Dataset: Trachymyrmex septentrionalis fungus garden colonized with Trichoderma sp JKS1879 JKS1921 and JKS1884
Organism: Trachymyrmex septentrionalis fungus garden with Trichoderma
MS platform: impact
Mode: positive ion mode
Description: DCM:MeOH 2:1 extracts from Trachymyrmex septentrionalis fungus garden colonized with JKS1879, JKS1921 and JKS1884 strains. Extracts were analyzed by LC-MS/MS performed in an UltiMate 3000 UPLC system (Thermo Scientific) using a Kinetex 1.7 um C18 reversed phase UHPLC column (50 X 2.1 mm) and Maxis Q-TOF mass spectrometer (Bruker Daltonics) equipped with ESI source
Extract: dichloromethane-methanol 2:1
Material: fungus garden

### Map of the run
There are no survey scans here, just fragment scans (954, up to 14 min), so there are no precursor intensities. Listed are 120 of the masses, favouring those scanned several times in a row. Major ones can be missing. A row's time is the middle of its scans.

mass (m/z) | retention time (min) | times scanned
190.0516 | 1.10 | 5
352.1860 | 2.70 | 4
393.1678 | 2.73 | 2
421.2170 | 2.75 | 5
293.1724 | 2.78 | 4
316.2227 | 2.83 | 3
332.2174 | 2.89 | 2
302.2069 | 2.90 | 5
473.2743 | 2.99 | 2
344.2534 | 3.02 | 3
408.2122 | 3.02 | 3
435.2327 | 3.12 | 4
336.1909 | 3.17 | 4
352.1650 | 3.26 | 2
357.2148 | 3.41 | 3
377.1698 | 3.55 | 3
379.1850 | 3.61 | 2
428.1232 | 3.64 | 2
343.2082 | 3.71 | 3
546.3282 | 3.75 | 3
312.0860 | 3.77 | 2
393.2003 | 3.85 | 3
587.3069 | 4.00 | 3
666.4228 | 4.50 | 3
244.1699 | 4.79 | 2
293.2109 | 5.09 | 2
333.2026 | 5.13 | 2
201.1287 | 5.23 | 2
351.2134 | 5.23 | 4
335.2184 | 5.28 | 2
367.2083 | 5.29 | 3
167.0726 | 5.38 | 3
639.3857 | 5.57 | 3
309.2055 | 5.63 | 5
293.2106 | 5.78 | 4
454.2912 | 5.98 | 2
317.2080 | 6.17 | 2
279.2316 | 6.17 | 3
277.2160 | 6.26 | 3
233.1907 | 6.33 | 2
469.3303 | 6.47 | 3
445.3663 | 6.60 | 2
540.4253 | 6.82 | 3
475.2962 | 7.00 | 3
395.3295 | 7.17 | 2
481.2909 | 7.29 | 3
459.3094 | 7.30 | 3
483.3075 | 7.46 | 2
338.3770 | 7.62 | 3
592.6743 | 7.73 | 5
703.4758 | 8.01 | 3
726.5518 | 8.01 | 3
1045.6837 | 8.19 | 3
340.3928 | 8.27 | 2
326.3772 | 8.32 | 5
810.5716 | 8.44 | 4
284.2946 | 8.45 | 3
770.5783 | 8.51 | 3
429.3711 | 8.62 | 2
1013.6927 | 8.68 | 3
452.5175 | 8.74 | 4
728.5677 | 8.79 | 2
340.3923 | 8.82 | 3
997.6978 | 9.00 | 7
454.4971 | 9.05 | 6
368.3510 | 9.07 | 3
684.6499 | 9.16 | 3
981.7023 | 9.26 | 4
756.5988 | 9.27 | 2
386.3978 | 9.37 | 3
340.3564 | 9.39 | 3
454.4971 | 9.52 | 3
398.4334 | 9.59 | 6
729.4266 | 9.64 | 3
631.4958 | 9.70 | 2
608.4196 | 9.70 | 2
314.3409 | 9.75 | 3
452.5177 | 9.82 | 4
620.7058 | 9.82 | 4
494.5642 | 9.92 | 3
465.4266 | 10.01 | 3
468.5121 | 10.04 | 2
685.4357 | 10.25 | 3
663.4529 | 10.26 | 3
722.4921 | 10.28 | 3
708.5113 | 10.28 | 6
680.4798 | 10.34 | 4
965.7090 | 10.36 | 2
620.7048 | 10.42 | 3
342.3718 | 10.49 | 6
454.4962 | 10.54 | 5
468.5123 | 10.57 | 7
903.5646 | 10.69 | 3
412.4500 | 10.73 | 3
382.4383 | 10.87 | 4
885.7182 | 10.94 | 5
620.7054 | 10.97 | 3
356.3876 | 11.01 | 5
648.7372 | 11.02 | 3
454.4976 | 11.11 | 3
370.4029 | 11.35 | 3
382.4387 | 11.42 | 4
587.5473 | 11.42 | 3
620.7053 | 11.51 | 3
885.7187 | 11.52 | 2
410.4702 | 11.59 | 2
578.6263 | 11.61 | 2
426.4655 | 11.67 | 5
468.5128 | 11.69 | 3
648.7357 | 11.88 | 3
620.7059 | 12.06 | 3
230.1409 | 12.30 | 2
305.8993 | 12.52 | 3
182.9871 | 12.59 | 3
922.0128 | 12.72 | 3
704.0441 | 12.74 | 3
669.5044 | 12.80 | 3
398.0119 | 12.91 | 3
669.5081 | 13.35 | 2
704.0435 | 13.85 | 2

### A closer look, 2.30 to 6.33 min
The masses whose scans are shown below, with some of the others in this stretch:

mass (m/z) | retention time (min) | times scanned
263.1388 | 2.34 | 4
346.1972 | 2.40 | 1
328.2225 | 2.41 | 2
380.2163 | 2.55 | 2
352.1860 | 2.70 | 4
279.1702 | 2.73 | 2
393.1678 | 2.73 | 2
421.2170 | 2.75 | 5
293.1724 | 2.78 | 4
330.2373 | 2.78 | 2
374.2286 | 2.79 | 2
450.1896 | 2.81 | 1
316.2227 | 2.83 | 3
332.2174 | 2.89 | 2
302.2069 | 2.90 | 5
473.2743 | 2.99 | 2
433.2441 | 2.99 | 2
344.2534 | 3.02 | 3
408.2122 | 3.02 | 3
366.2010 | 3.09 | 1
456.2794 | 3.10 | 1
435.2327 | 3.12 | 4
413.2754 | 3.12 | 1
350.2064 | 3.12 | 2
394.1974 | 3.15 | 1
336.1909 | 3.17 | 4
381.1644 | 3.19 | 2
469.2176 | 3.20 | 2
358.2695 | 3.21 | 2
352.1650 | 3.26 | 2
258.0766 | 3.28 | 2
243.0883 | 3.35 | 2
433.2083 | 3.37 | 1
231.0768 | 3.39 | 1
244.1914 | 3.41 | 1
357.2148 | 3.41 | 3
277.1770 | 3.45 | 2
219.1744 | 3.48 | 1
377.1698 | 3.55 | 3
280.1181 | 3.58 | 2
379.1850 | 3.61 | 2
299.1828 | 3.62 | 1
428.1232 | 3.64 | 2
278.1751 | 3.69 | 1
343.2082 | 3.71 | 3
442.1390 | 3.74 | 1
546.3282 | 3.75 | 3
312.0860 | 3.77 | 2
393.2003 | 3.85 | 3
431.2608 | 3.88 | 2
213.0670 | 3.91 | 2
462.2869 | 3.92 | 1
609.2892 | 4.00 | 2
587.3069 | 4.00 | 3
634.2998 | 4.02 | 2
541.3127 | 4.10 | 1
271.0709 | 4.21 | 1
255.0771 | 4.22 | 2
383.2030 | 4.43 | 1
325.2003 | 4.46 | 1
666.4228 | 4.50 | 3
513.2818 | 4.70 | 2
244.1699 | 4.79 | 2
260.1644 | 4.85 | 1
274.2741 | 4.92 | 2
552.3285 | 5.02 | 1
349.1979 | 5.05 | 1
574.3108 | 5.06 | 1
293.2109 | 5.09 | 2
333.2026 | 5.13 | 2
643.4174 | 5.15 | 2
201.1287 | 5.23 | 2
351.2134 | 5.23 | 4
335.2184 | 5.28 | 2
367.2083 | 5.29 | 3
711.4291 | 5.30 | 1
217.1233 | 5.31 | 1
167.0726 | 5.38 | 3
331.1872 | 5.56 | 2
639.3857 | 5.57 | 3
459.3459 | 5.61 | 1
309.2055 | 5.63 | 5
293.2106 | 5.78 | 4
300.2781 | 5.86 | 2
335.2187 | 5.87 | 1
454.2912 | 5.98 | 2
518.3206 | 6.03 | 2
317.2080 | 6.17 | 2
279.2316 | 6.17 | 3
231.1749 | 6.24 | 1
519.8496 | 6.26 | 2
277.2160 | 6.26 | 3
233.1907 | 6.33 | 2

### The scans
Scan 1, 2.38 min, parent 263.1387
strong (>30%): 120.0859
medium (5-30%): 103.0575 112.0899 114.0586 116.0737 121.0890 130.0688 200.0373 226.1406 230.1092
C14H19N2O3+; most likely C14H18N2O3 as [M+H]+. No structure assigned. Much of the strong signal is not assigned to this ion.

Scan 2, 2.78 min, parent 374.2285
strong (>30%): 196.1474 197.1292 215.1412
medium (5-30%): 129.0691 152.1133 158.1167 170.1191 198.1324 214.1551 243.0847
C17H32N3O6+; most likely C17H31N3O6 as [M+H]+. No structure assigned.
Assigned peaks:
- 243.0847 C9H13N3O5+•
- 215.1412 C10H19N2O3+
- 214.1551 C10H20N3O2+
- 197.1292 C10H17N2O2+
- 170.1191 C9H16NO2+

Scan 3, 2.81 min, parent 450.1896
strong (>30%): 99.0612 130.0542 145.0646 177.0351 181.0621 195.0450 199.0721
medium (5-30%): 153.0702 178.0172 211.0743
C18H32N3O8S+; most likely C18H31N3O8S as [M+H]+. No structure assigned. Likely class: Carboxylic acids and derivatives.
Assigned peaks:
- 211.0743 C6H15N2O4S+
- 199.0721 C8H11N2O4+
- 181.0621 C8H9N2O3+
- 178.0172 C5H8NO4S+
- 145.0646 C10H9O+
- 130.0542 C8H6N2+•

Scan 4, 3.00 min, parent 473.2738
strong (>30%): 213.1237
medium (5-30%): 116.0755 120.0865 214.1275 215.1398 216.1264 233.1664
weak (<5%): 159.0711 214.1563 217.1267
C25H37N4O5+; most likely C25H36N4O5 as [M+H]+. No structure assigned. Likely class: Polypeptides.
Structure candidates for C25H36N4O5 [M+H]+, most likely first:
- Ile-Phe-Pro-Pro, CCC(C)C(N)C(=O)NC(Cc1ccccc1)C(=O)N1CCCC1C(=O)N1CCCC1C(=O)O (0.11)
- CCC(C)C(NC(=O)C(N)Cc1ccccc1)C(=O)N1CCCC1C(=O)N1CCCC1C(=O)O (in silico) (0.11)
- CC(C)CC(NC(=O)C(N)Cc1ccccc1)C(=O)N1CCCC1C(=O)N1CCCC1C(=O)O (in silico) (0.09)
- not listed (0.69)
Assigned peaks:
- 233.1664 C14H21N2O+
- 215.1398 C10H19N2O3+
- 213.1237 C10H17N2O3+

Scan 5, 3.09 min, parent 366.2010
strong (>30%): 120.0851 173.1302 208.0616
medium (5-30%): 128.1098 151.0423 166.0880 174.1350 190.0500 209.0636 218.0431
C18H28N3O5+; most likely C18H27N3O5 as [M+H]+. No structure assigned. Likely class: Polypeptides.
Structure candidates for C18H27N3O5 [M+H]+, most likely first:
- Leu-Ser-Phe, CC(C)CC(N)C(=O)NC(CO)C(=O)NC(Cc1ccccc1)C(=O)O (0.05)
- Ser-Leu-Phe, CC(C)CC(NC(=O)C(N)CO)C(=O)NC(Cc1ccccc1)C(=O)O (0.04)
- Val-Thr-Phe, CC(C)C(N)C(=O)NC(C(=O)NC(Cc1ccccc1)C(=O)O)C(C)O (0.03)
- not listed (0.88)
Assigned peaks:
- 208.0616 C10H10NO4+
- 190.0500 C10H8NO3+
- 173.1302 C8H17N2O2+
- 166.0880 C9H12NO2+

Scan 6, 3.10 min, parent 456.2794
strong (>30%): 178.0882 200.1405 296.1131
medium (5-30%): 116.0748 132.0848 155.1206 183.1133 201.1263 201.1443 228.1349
C21H38N5O6+; most likely C21H37N5O6 as [M+H]+. No structure assigned.
Assigned peaks:
- 228.1349 C10H18N3O3+
- 200.1405 C9H18N3O2+
- 183.1133 C9H15N2O2+
- 178.0882 C10H12NO2+

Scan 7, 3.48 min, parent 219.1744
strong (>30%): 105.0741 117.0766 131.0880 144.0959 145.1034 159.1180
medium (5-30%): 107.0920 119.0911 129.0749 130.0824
Small ions: 159.1180 C12H15+.

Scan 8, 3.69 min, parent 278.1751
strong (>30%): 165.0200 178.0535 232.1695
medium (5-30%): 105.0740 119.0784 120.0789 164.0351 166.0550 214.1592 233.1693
C16H24NO3+; most likely C16H23NO3 as [M+H]+. No structure assigned.

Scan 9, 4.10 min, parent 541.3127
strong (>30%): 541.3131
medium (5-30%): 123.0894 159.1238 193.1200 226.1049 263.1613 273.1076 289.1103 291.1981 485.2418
Composition C30H46NaO7+; not identified further. Another ion of the same compound would help confirm this.

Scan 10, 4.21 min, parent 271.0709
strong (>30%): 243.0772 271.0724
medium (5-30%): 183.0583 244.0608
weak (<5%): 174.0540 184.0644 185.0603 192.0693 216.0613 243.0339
Ion formula probably C14H11N2O4+.
Structure candidates for C14H10N2O4 [M+H]+, most likely first:
- 1,5-diamino-4,8-dihydroxyanthracene-9,10-dione, Nc1ccc(O)c2c1C(=O)c1c(O)ccc(N)c1C2=O (0.20)
- not listed (0.80)
Assigned peaks:
- 271.0724 C14H11N2O4+ (precursor)
- 244.0608 C13H10NO4+ (HCN lost)
- 243.0772 C13H11N2O3+ (CO lost)

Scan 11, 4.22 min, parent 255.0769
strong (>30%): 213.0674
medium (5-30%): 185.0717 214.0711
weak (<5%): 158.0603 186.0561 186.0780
[M+H]+ of C14H10N2O3; best candidate, uncertain: N-Acetylquestiomycin A, CC(=O)Nc1cc2nc3ccccc3oc-2cc1=O. Likely class: Benzoxazines.
Structure candidates for C14H10N2O3 [M+H]+, most likely first:
- N-Acetylquestiomycin A, CC(=O)Nc1cc2nc3ccccc3oc-2cc1=O (0.51)
- not listed (0.49)
Assigned peaks:
- 213.0674 C12H9N2O2+ (C2H2O lost)
- 185.0717 C11H9N2O+ (C3H2O2 lost)

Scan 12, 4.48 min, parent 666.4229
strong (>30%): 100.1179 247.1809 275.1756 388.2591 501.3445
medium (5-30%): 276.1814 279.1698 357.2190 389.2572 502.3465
C37H56N5O6+; most likely C37H55N5O6 as [M+H]+. No structure assigned. Likely class: Carboxylic acids and derivatives.
Assigned peaks:
- 501.3445 C28H45N4O4+
- 389.2572 C21H33N4O3+
- 357.2190 C21H29N2O3+
- 247.1809 C15H23N2O+

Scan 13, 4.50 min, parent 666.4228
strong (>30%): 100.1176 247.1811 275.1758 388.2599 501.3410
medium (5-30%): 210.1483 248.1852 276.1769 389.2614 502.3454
C37H56N5O6+; most likely C37H55N5O6 as [M+H]+. No structure assigned. Likely class: Carboxylic acids and derivatives.
Assigned peaks:
- 501.3410 C34H45O3+
- 275.1758 C16H23N2O2+
- 247.1811 C15H23N2O+

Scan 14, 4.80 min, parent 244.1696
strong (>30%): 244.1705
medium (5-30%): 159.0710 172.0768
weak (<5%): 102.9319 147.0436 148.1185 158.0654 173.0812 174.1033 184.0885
Ion formula probably C16H22NO+. The call may need more than this one scan.

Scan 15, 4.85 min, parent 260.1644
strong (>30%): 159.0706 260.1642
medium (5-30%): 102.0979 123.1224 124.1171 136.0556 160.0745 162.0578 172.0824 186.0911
C16H22NO2+; most likely C16H21NO2 as [M+H]+. No structure assigned. Much of the strong signal is not assigned to this ion.

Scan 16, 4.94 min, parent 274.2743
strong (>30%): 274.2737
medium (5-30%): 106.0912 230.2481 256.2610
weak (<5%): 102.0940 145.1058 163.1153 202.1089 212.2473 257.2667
C16H36NO2+; most likely C16H35NO2 as [M+H]+. No structure assigned.

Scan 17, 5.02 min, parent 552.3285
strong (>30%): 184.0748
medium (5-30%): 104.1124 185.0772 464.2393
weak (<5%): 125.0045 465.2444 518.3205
Tentatively the lipid LPC 18:2;O2 (C26H50NO9P, [M+H]+). A better scan would help confirm this.
Assigned peaks:
- 184.0748 C5H15NO4P+

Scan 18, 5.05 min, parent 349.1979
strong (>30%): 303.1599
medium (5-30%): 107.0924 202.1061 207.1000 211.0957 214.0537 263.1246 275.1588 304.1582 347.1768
Ion formula probably C18H30NaO5+. The call may need more than this one scan.
Assigned peaks:
- 303.1599 C16H24NaO4+ (C2H6O lost)
- 211.0957 C9H16NaO4+
- 207.1000 C10H16NaO3+

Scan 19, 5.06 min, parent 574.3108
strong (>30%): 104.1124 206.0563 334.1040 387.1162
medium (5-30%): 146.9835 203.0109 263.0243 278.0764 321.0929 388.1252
Comes out with scan 17, and together they fit one molecule, C26H50NO9P, as [M+H]+ there and [M+Na]+ here. So this ion is probably C26H50NNaO9P+.
Assigned peaks:
- 334.1040 C11H22NNaO7P+
- 206.0563 C5H14NNaO4P+
- 146.9835 C2H5NaO4P+

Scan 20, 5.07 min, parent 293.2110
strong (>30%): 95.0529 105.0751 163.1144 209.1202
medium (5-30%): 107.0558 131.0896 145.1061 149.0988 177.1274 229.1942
Composition C18H29O3+; not identified further. Much of the strong signal is not assigned to this ion.

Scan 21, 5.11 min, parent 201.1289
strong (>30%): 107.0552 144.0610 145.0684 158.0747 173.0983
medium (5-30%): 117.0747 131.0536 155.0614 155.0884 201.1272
Precursor loses C2H4 to 173.0983, C2H6O to 155.0884, C4H8 to 145.0684.

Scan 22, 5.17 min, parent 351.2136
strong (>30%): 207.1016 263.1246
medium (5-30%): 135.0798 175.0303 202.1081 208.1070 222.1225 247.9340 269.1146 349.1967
Tentatively the lipid FA 18:2;O3 (C18H32O5, [M+Na]+). A better scan would help confirm this.
Assigned peaks:
- 207.1016 C10H16NaO3+
- 135.0798 C7H12NaO+

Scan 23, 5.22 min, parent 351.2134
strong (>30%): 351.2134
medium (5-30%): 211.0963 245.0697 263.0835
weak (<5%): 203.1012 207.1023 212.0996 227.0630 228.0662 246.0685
Tentatively the lipid FA 18:2;O3 (C18H32O5, [M+Na]+).

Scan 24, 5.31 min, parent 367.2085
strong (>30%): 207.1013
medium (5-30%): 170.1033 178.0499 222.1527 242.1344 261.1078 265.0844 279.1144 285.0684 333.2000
Tentatively the lipid FA 18:2;O4 (C18H32O6, [M+Na]+). A better scan would help confirm this.
Assigned peaks:
- 207.1013 C10H16NaO3+

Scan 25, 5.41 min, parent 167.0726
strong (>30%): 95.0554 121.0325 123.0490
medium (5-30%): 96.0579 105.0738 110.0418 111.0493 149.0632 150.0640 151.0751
Precursor loses H2O to 149.0632, C2H6O to 121.0325.

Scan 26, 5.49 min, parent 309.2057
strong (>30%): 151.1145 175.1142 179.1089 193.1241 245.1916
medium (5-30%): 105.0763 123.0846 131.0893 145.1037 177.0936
Ion formula probably C18H29O4+. Another ion of the same compound would help confirm this. Much of the strong signal is not assigned to this ion.

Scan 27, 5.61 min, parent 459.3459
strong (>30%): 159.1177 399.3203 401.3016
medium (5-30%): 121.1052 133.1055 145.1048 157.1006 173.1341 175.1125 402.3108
Small ions: 173.1341 C13H17+, 159.1177 C12H15+.

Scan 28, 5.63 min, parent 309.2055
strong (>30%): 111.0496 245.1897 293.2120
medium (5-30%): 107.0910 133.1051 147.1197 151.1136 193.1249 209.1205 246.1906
Composition C18H29O4+; not identified further. A better scan would help confirm this. Much of the strong signal is not assigned to this ion.

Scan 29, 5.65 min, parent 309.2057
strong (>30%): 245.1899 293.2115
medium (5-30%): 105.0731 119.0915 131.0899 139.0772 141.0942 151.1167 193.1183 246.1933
Composition C18H29O4+; not identified further. Much of the strong signal is not assigned to this ion.

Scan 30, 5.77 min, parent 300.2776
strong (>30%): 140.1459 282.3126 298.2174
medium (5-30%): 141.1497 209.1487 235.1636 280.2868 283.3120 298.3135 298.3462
Not annotated.

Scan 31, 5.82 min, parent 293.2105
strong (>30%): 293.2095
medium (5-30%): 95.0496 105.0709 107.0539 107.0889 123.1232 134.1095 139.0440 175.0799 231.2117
Small ions: 105.0709 C8H9+.

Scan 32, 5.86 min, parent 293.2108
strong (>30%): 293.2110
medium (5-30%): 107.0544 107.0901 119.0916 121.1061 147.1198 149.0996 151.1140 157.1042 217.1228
Composition C18H29O3+; not identified further.

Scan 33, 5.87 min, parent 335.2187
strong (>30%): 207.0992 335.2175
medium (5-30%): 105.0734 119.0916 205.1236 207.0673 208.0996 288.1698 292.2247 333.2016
Not annotated.

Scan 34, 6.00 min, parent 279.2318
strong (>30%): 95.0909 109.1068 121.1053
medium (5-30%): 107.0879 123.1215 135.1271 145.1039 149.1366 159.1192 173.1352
Composition C18H31O2+; not identified further. Much of the strong signal is not assigned to this ion.

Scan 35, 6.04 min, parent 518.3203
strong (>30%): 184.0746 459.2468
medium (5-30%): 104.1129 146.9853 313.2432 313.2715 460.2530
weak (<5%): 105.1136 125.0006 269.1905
Composition C24H50NNaO7P+; not identified further. A better scan would help confirm this.

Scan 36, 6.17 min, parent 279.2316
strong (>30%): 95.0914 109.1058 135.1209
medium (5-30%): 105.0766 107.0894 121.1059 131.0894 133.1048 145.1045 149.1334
Composition C18H31O2+; not identified further. A better scan would help confirm this. Much of the strong signal is not assigned to this ion.

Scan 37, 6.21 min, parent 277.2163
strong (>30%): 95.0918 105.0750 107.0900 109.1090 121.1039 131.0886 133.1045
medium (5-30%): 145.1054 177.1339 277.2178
Composition C18H29O2+; not identified further. A better scan would help confirm this. Much of the strong signal is not assigned to this ion.

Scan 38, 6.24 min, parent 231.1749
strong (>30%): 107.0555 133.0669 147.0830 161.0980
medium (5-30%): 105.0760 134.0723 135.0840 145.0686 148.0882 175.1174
Ion formula probably C16H23O+. The call may need more than this one scan. Much of the strong signal is not assigned to this ion.

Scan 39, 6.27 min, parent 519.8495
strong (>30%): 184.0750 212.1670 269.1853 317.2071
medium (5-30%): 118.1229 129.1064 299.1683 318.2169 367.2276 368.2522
Small ions: 118.1229 C6H16NO+.

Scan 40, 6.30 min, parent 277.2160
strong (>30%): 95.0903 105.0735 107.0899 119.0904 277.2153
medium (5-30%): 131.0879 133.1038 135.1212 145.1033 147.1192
Composition C18H29O2+; not identified further. A better scan would help confirm this. Much of the strong signal is not assigned to this ion.

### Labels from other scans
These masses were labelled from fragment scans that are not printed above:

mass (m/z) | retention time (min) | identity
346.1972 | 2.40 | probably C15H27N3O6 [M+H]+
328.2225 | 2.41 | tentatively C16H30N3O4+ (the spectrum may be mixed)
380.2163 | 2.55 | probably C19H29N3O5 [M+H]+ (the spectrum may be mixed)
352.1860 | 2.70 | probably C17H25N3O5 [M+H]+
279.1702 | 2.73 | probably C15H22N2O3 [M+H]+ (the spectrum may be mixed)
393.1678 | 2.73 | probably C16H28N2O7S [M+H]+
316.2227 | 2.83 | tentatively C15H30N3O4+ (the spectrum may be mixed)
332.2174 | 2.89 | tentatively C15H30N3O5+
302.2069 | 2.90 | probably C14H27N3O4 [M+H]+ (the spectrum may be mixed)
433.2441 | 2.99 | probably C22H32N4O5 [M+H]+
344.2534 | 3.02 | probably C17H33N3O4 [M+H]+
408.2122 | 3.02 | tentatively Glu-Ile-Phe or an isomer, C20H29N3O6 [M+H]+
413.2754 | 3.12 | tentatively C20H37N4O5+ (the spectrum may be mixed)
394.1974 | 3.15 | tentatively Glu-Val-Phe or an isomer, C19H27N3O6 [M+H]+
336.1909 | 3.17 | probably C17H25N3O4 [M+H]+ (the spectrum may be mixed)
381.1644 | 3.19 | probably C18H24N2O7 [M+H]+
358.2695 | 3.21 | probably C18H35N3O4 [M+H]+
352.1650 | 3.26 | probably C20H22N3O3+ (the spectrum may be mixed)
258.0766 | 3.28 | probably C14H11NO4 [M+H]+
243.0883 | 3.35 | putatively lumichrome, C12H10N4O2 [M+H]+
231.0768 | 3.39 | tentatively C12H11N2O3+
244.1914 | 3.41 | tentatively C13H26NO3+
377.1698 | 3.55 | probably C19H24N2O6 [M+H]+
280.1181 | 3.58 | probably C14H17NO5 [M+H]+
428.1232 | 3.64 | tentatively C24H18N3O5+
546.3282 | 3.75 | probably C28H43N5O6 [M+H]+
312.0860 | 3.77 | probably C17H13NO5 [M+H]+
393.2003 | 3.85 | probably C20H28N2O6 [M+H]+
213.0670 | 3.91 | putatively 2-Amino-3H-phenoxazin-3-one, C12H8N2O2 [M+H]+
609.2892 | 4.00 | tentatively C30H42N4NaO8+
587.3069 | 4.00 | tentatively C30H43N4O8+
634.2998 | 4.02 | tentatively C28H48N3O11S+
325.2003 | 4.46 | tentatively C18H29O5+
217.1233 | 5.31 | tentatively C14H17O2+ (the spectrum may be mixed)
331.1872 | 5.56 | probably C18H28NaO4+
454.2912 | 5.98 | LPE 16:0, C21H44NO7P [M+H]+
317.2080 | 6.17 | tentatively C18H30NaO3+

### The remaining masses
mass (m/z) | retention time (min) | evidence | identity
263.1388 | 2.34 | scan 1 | probably C14H18N2O3 [M+H]+ (the spectrum may be mixed)
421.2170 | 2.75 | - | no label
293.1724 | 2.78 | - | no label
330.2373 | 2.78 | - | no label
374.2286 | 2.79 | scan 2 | probably C17H31N3O6 [M+H]+
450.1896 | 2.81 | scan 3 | probably C18H31N3O8S [M+H]+
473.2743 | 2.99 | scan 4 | probably C25H36N4O5 [M+H]+
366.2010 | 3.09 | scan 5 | probably C18H27N3O5 [M+H]+
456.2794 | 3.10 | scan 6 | probably C21H37N5O6 [M+H]+
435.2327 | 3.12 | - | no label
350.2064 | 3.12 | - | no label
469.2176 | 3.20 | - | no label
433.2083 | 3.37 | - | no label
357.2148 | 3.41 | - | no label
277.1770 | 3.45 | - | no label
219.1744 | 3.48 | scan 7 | no label
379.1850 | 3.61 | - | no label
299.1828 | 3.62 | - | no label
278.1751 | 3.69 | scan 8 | probably C16H23NO3 [M+H]+
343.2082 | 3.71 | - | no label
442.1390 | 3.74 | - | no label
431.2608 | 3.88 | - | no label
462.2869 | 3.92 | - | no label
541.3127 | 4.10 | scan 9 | probably C30H46NaO7+
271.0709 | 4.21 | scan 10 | tentatively C14H11N2O4+
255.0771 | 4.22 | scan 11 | tentatively N-Acetylquestiomycin A, C14H10N2O3 [M+H]+
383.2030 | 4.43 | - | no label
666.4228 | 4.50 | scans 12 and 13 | probably C37H55N5O6 [M+H]+
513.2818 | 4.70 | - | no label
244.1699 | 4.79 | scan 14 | tentatively C16H22NO+
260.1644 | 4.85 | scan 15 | probably C16H21NO2 [M+H]+ (the spectrum may be mixed)
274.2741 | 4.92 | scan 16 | probably C16H35NO2 [M+H]+
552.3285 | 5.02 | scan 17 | tentatively LPC 18:2;O2, C26H50NO9P [M+H]+
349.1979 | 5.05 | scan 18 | tentatively C18H30NaO5+
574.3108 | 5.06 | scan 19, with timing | probably [M+Na]+ of the molecule that gives 552.3285 (tentatively LPC 18:2;O2)
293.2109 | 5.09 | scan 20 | probably C18H29O3+ (the spectrum may be mixed)
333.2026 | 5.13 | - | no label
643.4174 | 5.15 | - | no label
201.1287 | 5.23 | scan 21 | no label
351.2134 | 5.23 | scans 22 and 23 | tentatively FA 18:2;O3, C18H32O5 [M+Na]+
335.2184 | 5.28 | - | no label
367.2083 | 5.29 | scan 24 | tentatively FA 18:2;O4, C18H32O6 [M+Na]+
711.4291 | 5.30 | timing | probably [2M+Na]+ of the molecule that gives 367.2083 (tentatively FA 18:2;O4)
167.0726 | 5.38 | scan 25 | no label
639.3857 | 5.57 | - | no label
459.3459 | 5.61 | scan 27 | no label
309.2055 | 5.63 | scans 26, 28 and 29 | tentatively C18H29O4+ (the spectrum may be mixed)
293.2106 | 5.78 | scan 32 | probably C18H29O3+
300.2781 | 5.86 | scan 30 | no label
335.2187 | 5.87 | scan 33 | no label
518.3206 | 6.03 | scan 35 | probably C24H50NNaO7P+
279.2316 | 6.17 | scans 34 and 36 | probably C18H31O2+ (the spectrum may be mixed)
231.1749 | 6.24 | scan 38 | tentatively C16H23O+ (the spectrum may be mixed)
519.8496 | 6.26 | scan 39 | no label
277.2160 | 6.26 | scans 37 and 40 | probably C18H29O2+ (the spectrum may be mixed)
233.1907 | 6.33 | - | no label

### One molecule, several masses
- At 5.02 min, 2 masses probably come from one molecule, tentatively LPC 18:2;O2 (C26H50NO9P): 552.3285 [M+H]+ and 574.3108 [M+Na]+.
- At 5.29 min, 2 masses probably come from one molecule, tentatively FA 18:2;O4 (C18H32O6): 367.2083 [M+Na]+ and 711.4291 [2M+Na]+.